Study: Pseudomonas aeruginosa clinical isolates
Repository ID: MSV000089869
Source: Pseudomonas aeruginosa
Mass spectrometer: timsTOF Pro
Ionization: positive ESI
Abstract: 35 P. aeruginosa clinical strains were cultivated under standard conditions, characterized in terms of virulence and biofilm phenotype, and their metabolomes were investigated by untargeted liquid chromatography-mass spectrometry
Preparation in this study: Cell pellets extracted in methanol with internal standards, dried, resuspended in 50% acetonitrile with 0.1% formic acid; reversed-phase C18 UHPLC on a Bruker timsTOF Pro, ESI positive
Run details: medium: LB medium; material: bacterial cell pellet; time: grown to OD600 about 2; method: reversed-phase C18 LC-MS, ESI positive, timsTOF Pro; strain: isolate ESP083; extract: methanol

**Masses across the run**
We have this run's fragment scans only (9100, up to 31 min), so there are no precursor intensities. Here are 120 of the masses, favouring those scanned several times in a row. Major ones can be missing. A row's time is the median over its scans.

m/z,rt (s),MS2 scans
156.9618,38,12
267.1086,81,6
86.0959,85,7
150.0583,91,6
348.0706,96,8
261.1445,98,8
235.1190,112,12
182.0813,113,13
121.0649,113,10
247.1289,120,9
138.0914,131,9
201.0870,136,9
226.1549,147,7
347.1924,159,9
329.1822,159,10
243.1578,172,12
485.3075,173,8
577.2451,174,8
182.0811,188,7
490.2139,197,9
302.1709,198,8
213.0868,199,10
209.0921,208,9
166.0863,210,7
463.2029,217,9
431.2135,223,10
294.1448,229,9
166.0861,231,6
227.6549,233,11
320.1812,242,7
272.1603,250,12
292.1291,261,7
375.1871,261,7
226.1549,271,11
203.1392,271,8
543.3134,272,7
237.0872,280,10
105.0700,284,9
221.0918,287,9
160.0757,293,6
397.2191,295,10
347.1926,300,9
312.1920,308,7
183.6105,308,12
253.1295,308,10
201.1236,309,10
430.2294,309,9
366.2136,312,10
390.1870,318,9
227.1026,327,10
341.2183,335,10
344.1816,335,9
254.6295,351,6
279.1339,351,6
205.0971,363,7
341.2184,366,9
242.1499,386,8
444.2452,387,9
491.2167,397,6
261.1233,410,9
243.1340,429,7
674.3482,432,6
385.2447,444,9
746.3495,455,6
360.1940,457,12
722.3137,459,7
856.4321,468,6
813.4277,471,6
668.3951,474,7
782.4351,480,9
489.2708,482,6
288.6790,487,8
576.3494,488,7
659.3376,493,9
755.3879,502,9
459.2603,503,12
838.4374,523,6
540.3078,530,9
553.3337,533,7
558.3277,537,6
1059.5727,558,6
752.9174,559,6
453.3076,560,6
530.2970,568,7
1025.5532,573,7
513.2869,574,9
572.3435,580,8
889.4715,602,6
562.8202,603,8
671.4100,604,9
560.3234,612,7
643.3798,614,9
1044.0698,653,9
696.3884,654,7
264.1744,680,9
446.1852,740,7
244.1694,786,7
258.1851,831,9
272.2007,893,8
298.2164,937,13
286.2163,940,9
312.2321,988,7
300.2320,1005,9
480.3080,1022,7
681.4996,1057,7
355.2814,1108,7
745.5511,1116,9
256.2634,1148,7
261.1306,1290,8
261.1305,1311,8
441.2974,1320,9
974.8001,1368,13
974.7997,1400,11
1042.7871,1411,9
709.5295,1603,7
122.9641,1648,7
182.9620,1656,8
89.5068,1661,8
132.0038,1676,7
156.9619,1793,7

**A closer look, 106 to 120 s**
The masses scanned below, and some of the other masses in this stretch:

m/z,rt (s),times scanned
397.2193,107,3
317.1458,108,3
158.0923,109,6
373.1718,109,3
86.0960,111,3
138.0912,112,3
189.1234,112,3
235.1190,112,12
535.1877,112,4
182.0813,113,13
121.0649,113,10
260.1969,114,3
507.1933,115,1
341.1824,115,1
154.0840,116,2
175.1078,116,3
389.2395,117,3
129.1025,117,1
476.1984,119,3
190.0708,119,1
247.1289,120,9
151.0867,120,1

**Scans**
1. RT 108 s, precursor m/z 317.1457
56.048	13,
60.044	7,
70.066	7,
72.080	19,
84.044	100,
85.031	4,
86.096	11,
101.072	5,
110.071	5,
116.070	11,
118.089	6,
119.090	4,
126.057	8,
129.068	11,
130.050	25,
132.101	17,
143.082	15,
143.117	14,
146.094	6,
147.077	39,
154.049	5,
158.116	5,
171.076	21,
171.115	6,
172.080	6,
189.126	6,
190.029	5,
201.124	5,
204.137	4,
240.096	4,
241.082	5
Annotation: Tentative composition C12H21N4O6+. Estimated probability 0.59. Class: Carboxylic acids and derivatives.
Possible structures for C12H20N4O6 [M+H]+ (probability): CC(=O)NC(CCC(N)=O)C(=O)NC(CCC(N)=O)C(=O)O: 0.19; not listed: 0.81
Peak formulas, by exact mass: 60.044 = C2H6NO+; 72.080 = C4H10N+; 84.044 = C4H6NO+; 86.096 = C5H12N+; 110.071 = C5H8N3+; 116.070 = C5H10NO2+; 130.050 = C5H8NO3+ loss of C7H13N3O3; 132.101 = C6H14NO2+ loss of C6H7N3O4; 143.082 = C6H11N2O2+ loss of C6H10N2O4; 147.077 = C5H11N2O3+ loss of C7H10N2O3; 154.049 = C7H8NO3+ loss of C5H13N3O3; 171.076 = C7H11N2O3+ loss of C5H10N2O3; 201.124 = C9H17N2O3+ loss of C3H4N2O3; 241.082 = C10H13N2O5+ loss of C2H8N2O

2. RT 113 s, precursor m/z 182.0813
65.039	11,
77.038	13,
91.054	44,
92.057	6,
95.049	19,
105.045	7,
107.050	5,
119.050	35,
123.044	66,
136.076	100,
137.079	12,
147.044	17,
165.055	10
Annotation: [M+H]+ of Tyrosine (C9H11NO3); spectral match. NC(Cc1ccc(O)cc1)C(=O)O. Class: Carboxylic acids and derivatives.
Peak formulas, by exact mass: 65.039 = C5H5+ loss of C4H7NO3; 77.038 = C6H5+ phenyl; 91.054 = C7H7+ benzyl/tropylium; 95.049 = C6H7O+ loss of C3H5NO2; 107.050 = C7H7O+ hydroxybenzyl; 119.050 = C8H7O+ loss of CH5NO2; 123.044 = C7H7O2+ loss of C2H5NO; 136.076 = C8H10NO+ tyrosine immonium; 147.044 = C9H7O2+ loss of H2O + NH3; 165.055 = C9H9O3+ loss of NH3

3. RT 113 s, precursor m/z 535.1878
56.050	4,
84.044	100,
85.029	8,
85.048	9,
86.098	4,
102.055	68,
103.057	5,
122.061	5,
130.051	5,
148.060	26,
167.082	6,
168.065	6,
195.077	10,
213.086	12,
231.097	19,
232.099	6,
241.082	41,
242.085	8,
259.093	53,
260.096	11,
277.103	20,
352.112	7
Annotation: C20H31N4O13+; most likely C20H30N4O13 as [M+H]+. No structure assigned. Estimated probability 0.99.
Possible structures for C20H30N4O13 [M+H]+ (probability): NC(CCC(=O)O)C(=O)NC(CCC(=O)O)C(=O)NC(CCC(=O)O)C(=O)NC(CCC(=O)O)C(=O)O (in silico): 0.12; NC(CCC(=O)NC(CCC(=O)O)C(=O)NC(CCC(=O)NC(CCC(=O)O)C(=O)O)C(=O)O)C(=O)O: 0.06; NC(CCC(=O)O)C(=O)NC(CCC(=O)NC(CCC(=O)NC(CCC(=O)O)C(=O)O)C(=O)O)C(=O)O: 0.03; not listed: 0.79
Peak formulas, by exact mass: 56.050 = C3H6N+; 84.044 = C4H6NO+; 85.029 = C4H5O2+; 102.055 = C4H8NO2+; 122.061 = C7H8NO+; 130.051 = C5H8NO3+; 148.060 = C5H10NO4+; 167.082 = C8H11N2O2+; 168.065 = C8H10NO3+; 195.077 = C9H11N2O3+; 231.097 = C9H15N2O5+; 241.082 = C10H13N2O5+; 259.093 = C10H15N2O6+; 277.103 = C10H17N2O7+

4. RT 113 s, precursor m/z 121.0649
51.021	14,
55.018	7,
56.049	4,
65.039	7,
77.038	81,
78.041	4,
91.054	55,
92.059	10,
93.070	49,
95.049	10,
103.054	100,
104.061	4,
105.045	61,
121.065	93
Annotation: Ion formula C8H9O+; adduct and structure open. Estimated probability 1.00.
Peak formulas, by exact mass: 55.018 = C3H3O+ loss of C5H6; 65.039 = C5H5+ loss of C3H4O; 77.038 = C6H5+ loss of C2H4O; 91.054 = C7H7+ loss of CH2O; 93.070 = C7H9+ loss of CO; 95.049 = C6H7O+ loss of C2H2; 103.054 = C8H7+ loss of H2O; 121.065 = C8H9O+ precursor

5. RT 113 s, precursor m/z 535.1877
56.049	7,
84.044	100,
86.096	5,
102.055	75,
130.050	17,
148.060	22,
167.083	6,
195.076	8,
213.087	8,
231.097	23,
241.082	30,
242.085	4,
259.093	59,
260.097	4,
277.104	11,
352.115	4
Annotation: C20H31N4O13+; most likely C20H30N4O13 as [M+H]+. No structure assigned. Estimated probability 1.00.
Possible structures for C20H30N4O13 [M+H]+ (probability): NC(CCC(=O)O)C(=O)NC(CCC(=O)O)C(=O)NC(CCC(=O)O)C(=O)NC(CCC(=O)O)C(=O)O (in silico): 0.12; NC(CCC(=O)NC(CCC(=O)O)C(=O)NC(CCC(=O)NC(CCC(=O)O)C(=O)O)C(=O)O)C(=O)O: 0.06; NC(CCC(=O)O)C(=O)NC(CCC(=O)NC(CCC(=O)NC(CCC(=O)O)C(=O)O)C(=O)O)C(=O)O: 0.03; not listed: 0.79
Peak formulas, by exact mass: 56.049 = C3H6N+; 84.044 = C4H6NO+; 86.096 = C5H12N+; 102.055 = C4H8NO2+; 130.050 = C5H8NO3+; 148.060 = C5H10NO4+; 195.076 = C9H11N2O3+; 213.087 = C9H13N2O4+; 231.097 = C9H15N2O5+; 241.082 = C10H13N2O5+; 259.093 = C10H15N2O6+; 277.104 = C10H17N2O7+

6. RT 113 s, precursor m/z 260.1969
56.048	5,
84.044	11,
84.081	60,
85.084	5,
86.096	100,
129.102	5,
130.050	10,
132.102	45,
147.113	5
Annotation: C12H26N3O3+; most likely C12H25N3O3 as [M+H]+. No structure assigned. Estimated probability 0.95. Class: Carboxylic acids and derivatives.
Peak formulas, by exact mass: 84.044 = C4H6NO+ loss of C8H20N2O2; 84.081 = C5H10N+ loss of C7H16N2O3; 86.096 = C5H12N+ loss of C7H14N2O3; 129.102 = C6H13N2O+ loss of C6H13NO2; 130.050 = C5H8NO3+ loss of C7H18N2; 132.102 = C6H14NO2+ loss of C6H12N2O; 147.113 = C6H15N2O2+ loss of C6H11NO

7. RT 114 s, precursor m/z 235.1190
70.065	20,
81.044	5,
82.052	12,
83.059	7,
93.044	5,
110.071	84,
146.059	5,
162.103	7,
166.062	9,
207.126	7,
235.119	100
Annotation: Neutral formula C11H14N4O2 ([M+H]+); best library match Cyclo(his-pro), SMILES O=C1NC(Cc2cnc[nH]2)C(=O)N2CCCC12. (Organic acids and derivatives > Carboxylic acids and derivatives).
Peak formulas, by exact mass: 70.065 = C4H8N+ loss of C7H7N3O2; 81.044 = C4H5N2+ loss of C7H10N2O2; 93.044 = C5H5N2+ loss of C6H10N2O2; 110.071 = C5H8N3+ loss of C6H7NO2; 162.103 = C9H12N3+ loss of C2H3NO2; 166.062 = C7H8N3O2+ loss of C4H7N; 235.119 = C11H15N4O2+ precursor

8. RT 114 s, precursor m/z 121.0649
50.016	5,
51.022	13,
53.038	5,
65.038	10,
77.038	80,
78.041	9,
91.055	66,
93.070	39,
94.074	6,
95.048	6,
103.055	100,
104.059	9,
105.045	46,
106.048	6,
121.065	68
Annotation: Ion formula C8H9O+; adduct and structure open. Estimated probability 1.00.
Peak formulas, by exact mass: 53.038 = C4H5+ loss of C4H4O; 65.038 = C5H5+ loss of C3H4O; 77.038 = C6H5+ loss of C2H4O; 91.055 = C7H7+ loss of CH2O; 93.070 = C7H9+ loss of CO; 103.055 = C8H7+ loss of H2O; 121.065 = C8H9O+ precursor

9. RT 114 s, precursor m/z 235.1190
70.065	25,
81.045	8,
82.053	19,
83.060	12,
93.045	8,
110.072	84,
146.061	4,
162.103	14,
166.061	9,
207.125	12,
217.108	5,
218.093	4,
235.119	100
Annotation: Neutral formula C11H14N4O2 ([M+H]+); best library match Cyclo(his-pro), SMILES O=C1NC(Cc2cnc[nH]2)C(=O)N2CCCC12. (Organic acids and derivatives / Carboxylic acids and derivatives).
Peak formulas, by exact mass: 70.065 = C4H8N+ loss of C7H7N3O2; 81.045 = C4H5N2+ loss of C7H10N2O2; 83.060 = C4H7N2+ loss of C7H8N2O2; 93.045 = C5H5N2+ loss of C6H10N2O2; 110.072 = C5H8N3+ loss of C6H7NO2; 162.103 = C9H12N3+ loss of C2H3NO2; 166.061 = C7H8N3O2+ loss of C4H7N; 217.108 = C11H13N4O+ loss of H2O; 235.119 = C11H15N4O2+ precursor

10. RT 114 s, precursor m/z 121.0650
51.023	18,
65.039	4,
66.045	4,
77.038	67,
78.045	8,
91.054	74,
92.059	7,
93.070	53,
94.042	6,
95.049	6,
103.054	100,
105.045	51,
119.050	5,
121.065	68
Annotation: Ion formula C8H9O+; adduct and structure open. Estimated probability 1.00.
Peak formulas, by exact mass: 51.023 = C4H3+ loss of C4H6O; 65.039 = C5H5+ loss of C3H4O; 77.038 = C6H5+ loss of C2H4O; 91.054 = C7H7+ loss of CH2O; 93.070 = C7H9+ loss of CO; 95.049 = C6H7O+ loss of C2H2; 103.054 = C8H7+ loss of H2O; 121.065 = C8H9O+ precursor

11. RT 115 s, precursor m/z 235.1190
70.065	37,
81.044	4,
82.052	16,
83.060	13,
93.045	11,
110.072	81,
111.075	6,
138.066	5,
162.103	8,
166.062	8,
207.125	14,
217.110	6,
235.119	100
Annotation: Cyclo(his-pro), C11H14N4O2, [M+H]+, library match (level 2). SMILES O=C1NC(Cc2cnc[nH]2)C(=O)N2CCCC12.
Peak formulas, by exact mass: 70.065 = C4H8N+ loss of C7H7N3O2; 81.044 = C4H5N2+ loss of C7H10N2O2; 83.060 = C4H7N2+ loss of C7H8N2O2; 93.045 = C5H5N2+ loss of C6H10N2O2; 110.072 = C5H8N3+ loss of C6H7NO2; 138.066 = C6H8N3O+ loss of C5H7NO; 162.103 = C9H12N3+ loss of C2H3NO2; 166.062 = C7H8N3O2+ loss of C4H7N; 207.125 = C10H15N4O+ loss of CO; 235.119 = C11H15N4O2+ precursor

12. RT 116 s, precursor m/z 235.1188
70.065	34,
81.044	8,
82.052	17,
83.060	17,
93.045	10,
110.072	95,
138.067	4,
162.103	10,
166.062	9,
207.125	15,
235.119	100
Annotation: Cyclo(his-pro), C11H14N4O2, [M+H]+, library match (level 2). SMILES O=C1NC(Cc2cnc[nH]2)C(=O)N2CCCC12.
Peak formulas, by exact mass: 70.065 = C4H8N+ loss of C7H7N3O2; 81.044 = C4H5N2+ loss of C7H10N2O2; 83.060 = C4H7N2+ loss of C7H8N2O2; 93.045 = C5H5N2+ loss of C6H10N2O2; 110.072 = C5H8N3+ loss of C6H7NO2; 138.067 = C6H8N3O+ loss of C5H7NO; 162.103 = C9H12N3+ loss of C2H3NO2; 166.062 = C7H8N3O2+ loss of C4H7N; 207.125 = C10H15N4O+ loss of CO; 235.119 = C11H15N4O2+ precursor

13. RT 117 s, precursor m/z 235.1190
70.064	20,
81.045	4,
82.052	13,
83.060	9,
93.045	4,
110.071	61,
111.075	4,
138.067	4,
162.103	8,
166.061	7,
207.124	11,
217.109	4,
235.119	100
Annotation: Level 2: Cyclo(his-pro) | C11H14N4O2 | [M+H]+ | O=C1NC(Cc2cnc[nH]2)C(=O)N2CCCC12. Class: Organic acids and derivatives > Carboxylic acids and derivatives.
Peak formulas, by exact mass: 70.064 = C4H8N+ loss of C7H7N3O2; 81.045 = C4H5N2+ loss of C7H10N2O2; 83.060 = C4H7N2+ loss of C7H8N2O2; 93.045 = C5H5N2+ loss of C6H10N2O2; 110.071 = C5H8N3+ loss of C6H7NO2; 138.067 = C6H8N3O+ loss of C5H7NO; 162.103 = C9H12N3+ loss of C2H3NO2; 166.061 = C7H8N3O2+ loss of C4H7N; 207.124 = C10H15N4O+ loss of CO; 217.109 = C11H13N4O+ loss of H2O; 235.119 = C11H15N4O2+ precursor

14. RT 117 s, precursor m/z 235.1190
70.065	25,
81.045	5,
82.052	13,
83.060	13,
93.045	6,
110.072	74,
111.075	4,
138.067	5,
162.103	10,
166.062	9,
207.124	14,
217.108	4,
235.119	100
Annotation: Putatively Cyclo(his-pro) (C11H14N4O2, [M+H]+): O=C1NC(Cc2cnc[nH]2)C(=O)N2CCCC12. Belongs to Organic acids and derivatives > Carboxylic acids and derivatives.
Peak formulas, by exact mass: 70.065 = C4H8N+ loss of C7H7N3O2; 81.045 = C4H5N2+ loss of C7H10N2O2; 83.060 = C4H7N2+ loss of C7H8N2O2; 93.045 = C5H5N2+ loss of C6H10N2O2; 110.072 = C5H8N3+ loss of C6H7NO2; 138.067 = C6H8N3O+ loss of C5H7NO; 162.103 = C9H12N3+ loss of C2H3NO2; 166.062 = C7H8N3O2+ loss of C4H7N; 207.124 = C10H15N4O+ loss of CO; 217.108 = C11H13N4O+ loss of H2O; 235.119 = C11H15N4O2+ precursor

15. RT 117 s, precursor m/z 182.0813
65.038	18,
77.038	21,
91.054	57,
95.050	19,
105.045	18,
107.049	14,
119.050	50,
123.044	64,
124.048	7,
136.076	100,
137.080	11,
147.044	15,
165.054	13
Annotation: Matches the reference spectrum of Tyrosine. Formula C9H11NO3, ion [M+H]+, structure C(=O)(O)C(N)Cc1ccc(O)cc1. Class: Organic acids and derivatives > Carboxylic acids and derivatives.
Peak formulas, by exact mass: 65.038 = C5H5+ loss of C4H7NO3; 77.038 = C6H5+ phenyl; 91.054 = C7H7+ benzyl/tropylium; 95.050 = C6H7O+ loss of C3H5NO2; 107.049 = C7H7O+ hydroxybenzyl; 119.050 = C8H7O+ loss of CH5NO2; 123.044 = C7H7O2+ loss of C2H5NO; 136.076 = C8H10NO+ tyrosine immonium; 147.044 = C9H7O2+ loss of H2O + NH3; 165.054 = C9H9O3+ loss of NH3

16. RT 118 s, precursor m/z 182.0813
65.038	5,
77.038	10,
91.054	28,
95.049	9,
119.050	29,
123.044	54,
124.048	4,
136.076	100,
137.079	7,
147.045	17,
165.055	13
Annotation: Neutral formula C9H11NO3 ([M+H]+); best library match Tyrosine, SMILES NC(Cc1ccc(O)cc1)C(=O)O. Compound class: Organic acids and derivatives > Carboxylic acids and derivatives.
Peak formulas, by exact mass: 65.038 = C5H5+ loss of C4H7NO3; 77.038 = C6H5+ loss of C3H7NO3; 91.054 = C7H7+ loss of C2H5NO3; 95.049 = C6H7O+ loss of C3H5NO2; 119.050 = C8H7O+ loss of CH5NO2; 123.044 = C7H7O2+ loss of C2H5NO; 136.076 = C8H10NO+ loss of CH2O2; 147.045 = C9H7O2+ loss of H2O + NH3; 165.055 = C9H9O3+ loss of NH3

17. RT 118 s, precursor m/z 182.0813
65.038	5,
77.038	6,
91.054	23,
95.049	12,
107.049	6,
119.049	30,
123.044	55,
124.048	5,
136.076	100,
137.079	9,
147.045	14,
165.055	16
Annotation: [M+H]+, C9H11NO3, NC(Cc1ccc(O)cc1)C(=O)O, Tyrosine [level 2].
Peak formulas, by exact mass: 65.038 = C5H5+ loss of C4H7NO3; 77.038 = C6H5+ loss of C3H7NO3; 91.054 = C7H7+ loss of C2H5NO3; 95.049 = C6H7O+ loss of C3H5NO2; 107.049 = C7H7O+ loss of C2H5NO2; 119.049 = C8H7O+ loss of CH5NO2; 123.044 = C7H7O2+ loss of C2H5NO; 136.076 = C8H10NO+ loss of CH2O2; 147.045 = C9H7O2+ loss of H2O + NH3; 165.055 = C9H9O3+ loss of NH3

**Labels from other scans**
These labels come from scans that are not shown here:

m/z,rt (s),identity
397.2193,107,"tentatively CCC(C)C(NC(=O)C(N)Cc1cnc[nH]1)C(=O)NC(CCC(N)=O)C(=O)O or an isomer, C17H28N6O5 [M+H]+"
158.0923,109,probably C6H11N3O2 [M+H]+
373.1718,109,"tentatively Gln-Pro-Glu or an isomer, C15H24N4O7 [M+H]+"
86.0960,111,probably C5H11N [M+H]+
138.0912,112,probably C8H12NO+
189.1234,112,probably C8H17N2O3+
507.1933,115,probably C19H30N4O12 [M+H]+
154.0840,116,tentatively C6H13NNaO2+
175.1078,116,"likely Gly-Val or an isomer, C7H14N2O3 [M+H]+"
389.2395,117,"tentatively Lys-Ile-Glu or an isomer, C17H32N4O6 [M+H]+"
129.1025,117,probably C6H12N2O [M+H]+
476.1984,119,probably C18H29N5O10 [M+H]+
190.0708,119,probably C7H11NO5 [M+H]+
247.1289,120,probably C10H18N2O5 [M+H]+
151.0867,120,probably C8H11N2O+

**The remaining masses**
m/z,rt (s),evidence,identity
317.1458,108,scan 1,tentatively C12H21N4O6+
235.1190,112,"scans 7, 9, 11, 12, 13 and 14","putatively Cyclo(his-pro), C11H14N4O2 [M+H]+"
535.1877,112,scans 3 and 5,probably C20H30N4O13 [M+H]+
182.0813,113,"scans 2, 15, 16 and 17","putatively Tyrosine, C9H11NO3 [M+H]+"
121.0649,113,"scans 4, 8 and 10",C8H9O+
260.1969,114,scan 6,probably C12H25N3O3 [M+H]+
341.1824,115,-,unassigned